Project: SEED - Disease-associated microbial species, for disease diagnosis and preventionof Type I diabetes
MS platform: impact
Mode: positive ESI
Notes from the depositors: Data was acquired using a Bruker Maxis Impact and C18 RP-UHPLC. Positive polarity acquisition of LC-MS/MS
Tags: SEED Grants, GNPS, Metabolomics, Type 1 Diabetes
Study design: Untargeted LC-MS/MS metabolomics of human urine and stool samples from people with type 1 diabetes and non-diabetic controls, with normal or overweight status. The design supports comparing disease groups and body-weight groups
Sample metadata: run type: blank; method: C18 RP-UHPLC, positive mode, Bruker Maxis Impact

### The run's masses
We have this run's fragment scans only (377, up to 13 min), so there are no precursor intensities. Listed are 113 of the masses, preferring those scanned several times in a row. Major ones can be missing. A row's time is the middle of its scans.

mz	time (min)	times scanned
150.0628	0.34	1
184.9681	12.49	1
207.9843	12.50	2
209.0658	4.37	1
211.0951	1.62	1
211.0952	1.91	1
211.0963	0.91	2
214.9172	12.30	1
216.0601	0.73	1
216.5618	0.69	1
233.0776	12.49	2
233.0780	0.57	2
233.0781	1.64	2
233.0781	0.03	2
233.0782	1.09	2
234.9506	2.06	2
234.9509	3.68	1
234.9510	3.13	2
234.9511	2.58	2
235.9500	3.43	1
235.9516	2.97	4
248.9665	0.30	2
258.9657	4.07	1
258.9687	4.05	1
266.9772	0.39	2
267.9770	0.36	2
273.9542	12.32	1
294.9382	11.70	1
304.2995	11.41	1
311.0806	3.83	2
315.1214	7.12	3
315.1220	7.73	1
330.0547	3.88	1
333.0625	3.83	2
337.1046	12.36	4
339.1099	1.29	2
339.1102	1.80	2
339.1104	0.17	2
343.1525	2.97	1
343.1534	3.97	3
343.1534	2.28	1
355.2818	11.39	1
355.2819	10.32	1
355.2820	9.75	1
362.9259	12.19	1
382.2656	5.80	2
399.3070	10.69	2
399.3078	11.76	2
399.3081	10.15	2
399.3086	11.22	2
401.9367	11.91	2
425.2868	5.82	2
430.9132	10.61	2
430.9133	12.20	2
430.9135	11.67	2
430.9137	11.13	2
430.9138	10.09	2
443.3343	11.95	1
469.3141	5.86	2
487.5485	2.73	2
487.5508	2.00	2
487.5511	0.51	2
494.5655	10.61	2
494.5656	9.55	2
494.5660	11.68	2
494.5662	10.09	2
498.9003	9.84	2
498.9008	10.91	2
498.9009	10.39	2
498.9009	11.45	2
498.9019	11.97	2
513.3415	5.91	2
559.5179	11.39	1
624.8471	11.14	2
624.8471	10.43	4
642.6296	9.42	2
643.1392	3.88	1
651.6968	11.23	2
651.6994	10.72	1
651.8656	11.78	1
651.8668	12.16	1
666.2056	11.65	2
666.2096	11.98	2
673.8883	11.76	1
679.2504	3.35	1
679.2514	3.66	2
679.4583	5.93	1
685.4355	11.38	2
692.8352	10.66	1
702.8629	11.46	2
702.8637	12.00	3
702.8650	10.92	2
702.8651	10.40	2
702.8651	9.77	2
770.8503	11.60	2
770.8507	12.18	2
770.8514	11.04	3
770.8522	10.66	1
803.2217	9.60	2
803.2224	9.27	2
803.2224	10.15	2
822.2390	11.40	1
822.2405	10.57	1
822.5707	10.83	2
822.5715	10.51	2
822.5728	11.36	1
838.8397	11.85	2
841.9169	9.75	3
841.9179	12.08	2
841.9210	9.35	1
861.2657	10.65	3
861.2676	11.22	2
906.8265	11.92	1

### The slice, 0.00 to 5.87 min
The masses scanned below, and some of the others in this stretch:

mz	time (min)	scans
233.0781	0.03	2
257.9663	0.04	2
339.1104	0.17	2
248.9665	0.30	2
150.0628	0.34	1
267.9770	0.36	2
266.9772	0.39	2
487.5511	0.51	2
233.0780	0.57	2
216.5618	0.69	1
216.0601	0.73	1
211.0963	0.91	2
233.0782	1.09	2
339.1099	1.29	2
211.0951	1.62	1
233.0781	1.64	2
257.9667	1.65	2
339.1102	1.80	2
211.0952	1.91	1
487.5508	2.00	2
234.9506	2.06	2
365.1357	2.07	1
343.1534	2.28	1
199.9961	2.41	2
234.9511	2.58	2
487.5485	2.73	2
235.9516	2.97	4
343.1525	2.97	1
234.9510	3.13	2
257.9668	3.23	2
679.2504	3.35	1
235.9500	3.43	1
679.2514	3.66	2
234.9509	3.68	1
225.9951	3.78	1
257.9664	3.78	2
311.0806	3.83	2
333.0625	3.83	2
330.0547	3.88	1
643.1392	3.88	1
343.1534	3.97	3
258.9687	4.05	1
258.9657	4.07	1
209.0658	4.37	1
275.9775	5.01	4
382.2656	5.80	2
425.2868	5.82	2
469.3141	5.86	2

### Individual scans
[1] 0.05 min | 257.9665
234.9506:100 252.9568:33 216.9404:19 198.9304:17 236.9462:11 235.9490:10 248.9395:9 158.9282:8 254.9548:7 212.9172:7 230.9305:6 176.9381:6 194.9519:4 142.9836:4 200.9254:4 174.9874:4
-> Likely inorganic or metal-containing ion.

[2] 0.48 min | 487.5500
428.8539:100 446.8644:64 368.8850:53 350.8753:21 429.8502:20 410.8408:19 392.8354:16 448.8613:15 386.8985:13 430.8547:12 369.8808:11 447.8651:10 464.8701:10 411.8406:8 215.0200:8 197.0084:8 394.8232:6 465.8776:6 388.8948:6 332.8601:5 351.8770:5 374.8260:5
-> Likely inorganic or metal-containing ion.

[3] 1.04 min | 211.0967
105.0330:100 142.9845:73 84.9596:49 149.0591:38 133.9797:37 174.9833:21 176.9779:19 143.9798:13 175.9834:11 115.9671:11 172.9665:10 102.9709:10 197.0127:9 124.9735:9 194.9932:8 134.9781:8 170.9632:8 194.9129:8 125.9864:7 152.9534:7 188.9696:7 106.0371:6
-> Likely 2-(2-Hydroxyethoxy)ethyl benzoate, O=C(OCCOCCO)c1ccccc1 (C11H14O4, [M+H]+). Much of the strong signal is not assigned to this ion.

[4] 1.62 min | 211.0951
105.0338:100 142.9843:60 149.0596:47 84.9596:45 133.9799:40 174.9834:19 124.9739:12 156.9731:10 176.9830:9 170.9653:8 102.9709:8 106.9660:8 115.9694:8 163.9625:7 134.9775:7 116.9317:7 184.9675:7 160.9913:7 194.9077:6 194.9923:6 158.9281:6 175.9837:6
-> Likely 2-(2-Hydroxyethoxy)ethyl benzoate, O=C(OCCOCCO)c1ccccc1 (C11H14O4, [M+H]+). Much of the strong signal is not assigned to this ion.

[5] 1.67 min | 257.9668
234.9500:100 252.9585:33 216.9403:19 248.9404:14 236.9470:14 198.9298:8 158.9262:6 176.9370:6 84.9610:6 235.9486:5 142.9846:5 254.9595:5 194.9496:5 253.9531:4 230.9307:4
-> Likely inorganic or metal-containing ion.

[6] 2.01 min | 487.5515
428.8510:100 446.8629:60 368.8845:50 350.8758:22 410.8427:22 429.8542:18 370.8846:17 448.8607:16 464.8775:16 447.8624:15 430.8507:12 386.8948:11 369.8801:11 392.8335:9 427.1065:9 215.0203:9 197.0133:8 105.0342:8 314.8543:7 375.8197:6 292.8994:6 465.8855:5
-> Likely inorganic or metal-containing ion.

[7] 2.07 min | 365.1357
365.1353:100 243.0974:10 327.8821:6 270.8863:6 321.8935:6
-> The ion is C20H22NaO5+. This ion alone may not settle the call.

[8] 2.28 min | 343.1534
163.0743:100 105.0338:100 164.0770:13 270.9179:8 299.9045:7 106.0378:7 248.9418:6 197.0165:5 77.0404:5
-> [M+H]+ of C20H22O5; probably Di(propylene glycol) dibenzoate, CC(COCC(C)OC(=O)c1ccccc1)OC(=O)c1ccccc1 or a near isomer. Likely class: Benzene and substituted derivatives.
Ranked candidates for C20H22O5 [M+H]+: Di(propylene glycol) dibenzoate, CC(COCC(C)OC(=O)c1ccccc1)OC(=O)c1ccccc1 (0.30) | 2-(2-benzoyloxypropoxy)propyl benzoate, CC(COC(=O)c1ccccc1)OCC(C)OC(=O)c1ccccc1 (0.11) | 3-(3-benzoyloxypropoxy)propyl benzoate, O=C(OCCCOCCCOC(=O)c1ccccc1)c1ccccc1 (0.10) | 2-(1-benzoyloxypropan-2-yloxy)propyl benzoate, CC(COC(=O)c1ccccc1)OC(C)COC(=O)c1ccccc1 (0.09) | not listed (0.40)
Peak assignments: 77.0404 C6H5+ | 105.0338 C7H5O+ | 163.0743 C10H11O2+

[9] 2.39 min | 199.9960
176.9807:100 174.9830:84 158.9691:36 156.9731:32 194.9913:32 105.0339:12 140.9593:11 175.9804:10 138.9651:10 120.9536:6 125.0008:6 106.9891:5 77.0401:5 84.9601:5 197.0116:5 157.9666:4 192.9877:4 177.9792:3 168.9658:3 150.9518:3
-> Likely inorganic or metal-containing ion.

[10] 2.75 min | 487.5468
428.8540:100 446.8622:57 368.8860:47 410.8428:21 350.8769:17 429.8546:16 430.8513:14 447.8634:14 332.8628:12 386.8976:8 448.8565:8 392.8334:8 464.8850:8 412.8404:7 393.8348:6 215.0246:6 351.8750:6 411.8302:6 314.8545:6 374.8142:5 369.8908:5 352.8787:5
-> Likely inorganic or metal-containing ion.

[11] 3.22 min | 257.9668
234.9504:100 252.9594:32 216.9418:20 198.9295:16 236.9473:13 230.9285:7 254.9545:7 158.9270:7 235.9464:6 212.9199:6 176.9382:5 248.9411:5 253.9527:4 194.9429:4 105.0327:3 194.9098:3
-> Likely inorganic or metal-containing ion.

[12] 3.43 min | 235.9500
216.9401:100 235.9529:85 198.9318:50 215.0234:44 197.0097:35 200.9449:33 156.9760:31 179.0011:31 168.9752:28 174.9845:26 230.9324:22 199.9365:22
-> Likely inorganic or metal-containing ion.

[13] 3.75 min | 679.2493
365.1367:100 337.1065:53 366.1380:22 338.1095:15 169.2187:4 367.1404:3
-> Formula candidates: C29H43O18+ 0.14.

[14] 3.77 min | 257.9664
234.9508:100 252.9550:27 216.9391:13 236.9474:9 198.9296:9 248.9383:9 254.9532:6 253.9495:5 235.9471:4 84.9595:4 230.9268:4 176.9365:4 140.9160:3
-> Likely inorganic or metal-containing ion.

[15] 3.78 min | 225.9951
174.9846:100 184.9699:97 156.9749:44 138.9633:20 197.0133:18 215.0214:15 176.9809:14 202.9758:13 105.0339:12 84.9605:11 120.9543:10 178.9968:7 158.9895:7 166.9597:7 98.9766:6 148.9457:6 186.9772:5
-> Likely inorganic or metal-containing ion.

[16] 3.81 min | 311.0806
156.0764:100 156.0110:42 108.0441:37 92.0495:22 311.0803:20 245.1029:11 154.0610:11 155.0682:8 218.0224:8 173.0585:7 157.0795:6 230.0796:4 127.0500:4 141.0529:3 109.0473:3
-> Likely Sulfadimethoxine, COc1cc(NS(=O)(=O)c2ccc(N)cc2)nc(OC)n1 (C12H14N4O4S, [M+H]+). Likely class: Benzene and substituted derivatives.
Ranked candidates for C12H14N4O4S [M+H]+: Sulfadimethoxine, COc1cc(NS(=O)(=O)c2ccc(N)cc2)nc(OC)n1 (0.79) | sulphamoprine, COc1cc(OC)nc(NS(=O)(=O)c2ccc(N)cc2)n1 (0.09) | Sulfadoxine, COc1ncnc(NS(=O)(=O)c2ccc(N)cc2)c1OC (0.05) | not listed (0.07)
Peak assignments: 92.0495 C6H6N+ (*c1ccc(N)cc1) | 108.0441 C6H6NO+ | 154.0610 C6H8N3O2+ (*Nc1cc(OC)nc(OC)n1) | 156.0110 C6H6NO2S+ (*S(=O)(=O)c1ccc(N)cc1) | 156.0764 C6H10N3O2+ (*Nc1cc(OC)nc(OC)n1) | 245.1029 C12H13N4O2+ | 311.0803 C12H15N4O4S+ (precursor)

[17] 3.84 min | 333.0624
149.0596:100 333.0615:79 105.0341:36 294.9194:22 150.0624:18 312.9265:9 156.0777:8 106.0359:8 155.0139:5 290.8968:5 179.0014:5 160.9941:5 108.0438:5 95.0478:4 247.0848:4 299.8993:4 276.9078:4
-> Elutes with scan 16, and the two masses fit one molecule, C12H14N4O4S, as [M+H]+ there and [M+Na]+ here. Without that clue: Likely inorganic or metal-containing ion. A better scan would help confirm this.

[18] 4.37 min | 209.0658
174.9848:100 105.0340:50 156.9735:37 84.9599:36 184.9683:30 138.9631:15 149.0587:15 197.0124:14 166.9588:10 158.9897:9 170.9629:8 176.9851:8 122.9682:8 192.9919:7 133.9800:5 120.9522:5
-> Reads as calcium adduct ion (CaC10H17S+).

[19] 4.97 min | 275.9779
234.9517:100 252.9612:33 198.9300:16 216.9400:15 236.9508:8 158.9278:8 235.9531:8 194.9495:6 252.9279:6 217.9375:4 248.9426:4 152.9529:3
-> Likely inorganic or metal-containing ion.

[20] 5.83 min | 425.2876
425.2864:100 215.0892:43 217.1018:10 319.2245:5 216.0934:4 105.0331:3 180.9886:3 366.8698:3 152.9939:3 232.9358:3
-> C22H42NaO6+; most likely C22H42O6 as [M+Na]+. No structure assigned.

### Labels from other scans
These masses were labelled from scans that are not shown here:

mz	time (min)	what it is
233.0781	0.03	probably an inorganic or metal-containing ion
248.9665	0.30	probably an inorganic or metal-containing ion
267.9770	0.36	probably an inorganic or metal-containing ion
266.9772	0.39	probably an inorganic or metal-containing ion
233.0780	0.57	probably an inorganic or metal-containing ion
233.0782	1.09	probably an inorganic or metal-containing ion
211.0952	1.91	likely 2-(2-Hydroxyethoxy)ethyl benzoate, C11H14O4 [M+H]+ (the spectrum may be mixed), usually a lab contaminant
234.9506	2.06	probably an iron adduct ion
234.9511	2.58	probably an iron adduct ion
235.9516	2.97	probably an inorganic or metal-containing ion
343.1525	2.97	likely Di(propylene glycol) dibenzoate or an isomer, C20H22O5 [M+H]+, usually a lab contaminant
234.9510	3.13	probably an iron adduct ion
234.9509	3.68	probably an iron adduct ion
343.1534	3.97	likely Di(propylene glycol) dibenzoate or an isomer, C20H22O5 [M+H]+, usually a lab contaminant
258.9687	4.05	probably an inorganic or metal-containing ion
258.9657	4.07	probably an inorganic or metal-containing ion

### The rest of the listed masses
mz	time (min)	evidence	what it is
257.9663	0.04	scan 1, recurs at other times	probably an inorganic or metal-containing ion (perhaps background, or a peak's tail)
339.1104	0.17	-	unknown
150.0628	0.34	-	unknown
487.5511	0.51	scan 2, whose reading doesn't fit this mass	unknown
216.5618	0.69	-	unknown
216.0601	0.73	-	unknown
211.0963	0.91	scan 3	likely 2-(2-Hydroxyethoxy)ethyl benzoate, C11H14O4 [M+H]+ (the spectrum may be mixed), usually a lab contaminant
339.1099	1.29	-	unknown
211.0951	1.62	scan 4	likely 2-(2-Hydroxyethoxy)ethyl benzoate, C11H14O4 [M+H]+ (the spectrum may be mixed), usually a lab contaminant
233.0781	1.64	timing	probably [M+Na]+ of the molecule that gives 211.0951 (likely 2-(2-Hydroxyethoxy)ethyl benzoate), usually a lab contaminant
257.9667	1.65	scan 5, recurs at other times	probably an inorganic or metal-containing ion (perhaps background, or a peak's tail)
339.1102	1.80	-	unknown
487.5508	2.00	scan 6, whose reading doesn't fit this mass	unknown
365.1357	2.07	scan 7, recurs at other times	probably C20H22NaO5+ (perhaps background, or a peak's tail)
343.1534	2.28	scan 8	likely Di(propylene glycol) dibenzoate or an isomer, C20H22O5 [M+H]+, usually a lab contaminant
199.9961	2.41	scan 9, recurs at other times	probably an inorganic or metal-containing ion (perhaps background, or a peak's tail)
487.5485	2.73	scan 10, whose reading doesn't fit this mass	unknown
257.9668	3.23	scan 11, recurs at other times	probably an inorganic or metal-containing ion (perhaps background, or a peak's tail)
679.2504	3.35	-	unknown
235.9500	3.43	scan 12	probably an inorganic or metal-containing ion
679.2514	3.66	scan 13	unknown
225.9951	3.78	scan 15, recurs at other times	probably an inorganic or metal-containing ion (perhaps background, or a peak's tail)
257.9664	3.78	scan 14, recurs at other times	probably an inorganic or metal-containing ion (perhaps background, or a peak's tail)
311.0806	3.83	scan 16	likely Sulfadimethoxine, C12H14N4O4S [M+H]+, often an added standard
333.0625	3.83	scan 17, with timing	probably [M+Na]+ of the molecule that gives 311.0806 (likely Sulfadimethoxine), often an added standard
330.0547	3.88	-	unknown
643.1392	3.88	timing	probably [2M+Na]+ of the molecule that gives 311.0806 (likely Sulfadimethoxine), often an added standard
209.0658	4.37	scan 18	probably a calcium adduct ion
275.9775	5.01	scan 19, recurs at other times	probably an inorganic or metal-containing ion (perhaps background, or a peak's tail)
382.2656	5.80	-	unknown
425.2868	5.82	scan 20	probably C22H42O6 [M+Na]+
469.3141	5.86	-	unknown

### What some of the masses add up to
- At 1.62 min, 2 masses probably come from one molecule, likely 2-(2-Hydroxyethoxy)ethyl benzoate (C11H14O4), usually a lab contaminant: 211.0951 [M+H]+ and 233.0781 [M+Na]+.
- At 3.83 min, 3 masses probably come from one molecule, likely Sulfadimethoxine (C12H14N4O4S), often an added standard: 311.0806 [M+H]+, 333.0625 [M+Na]+ and 643.1392 [2M+Na]+.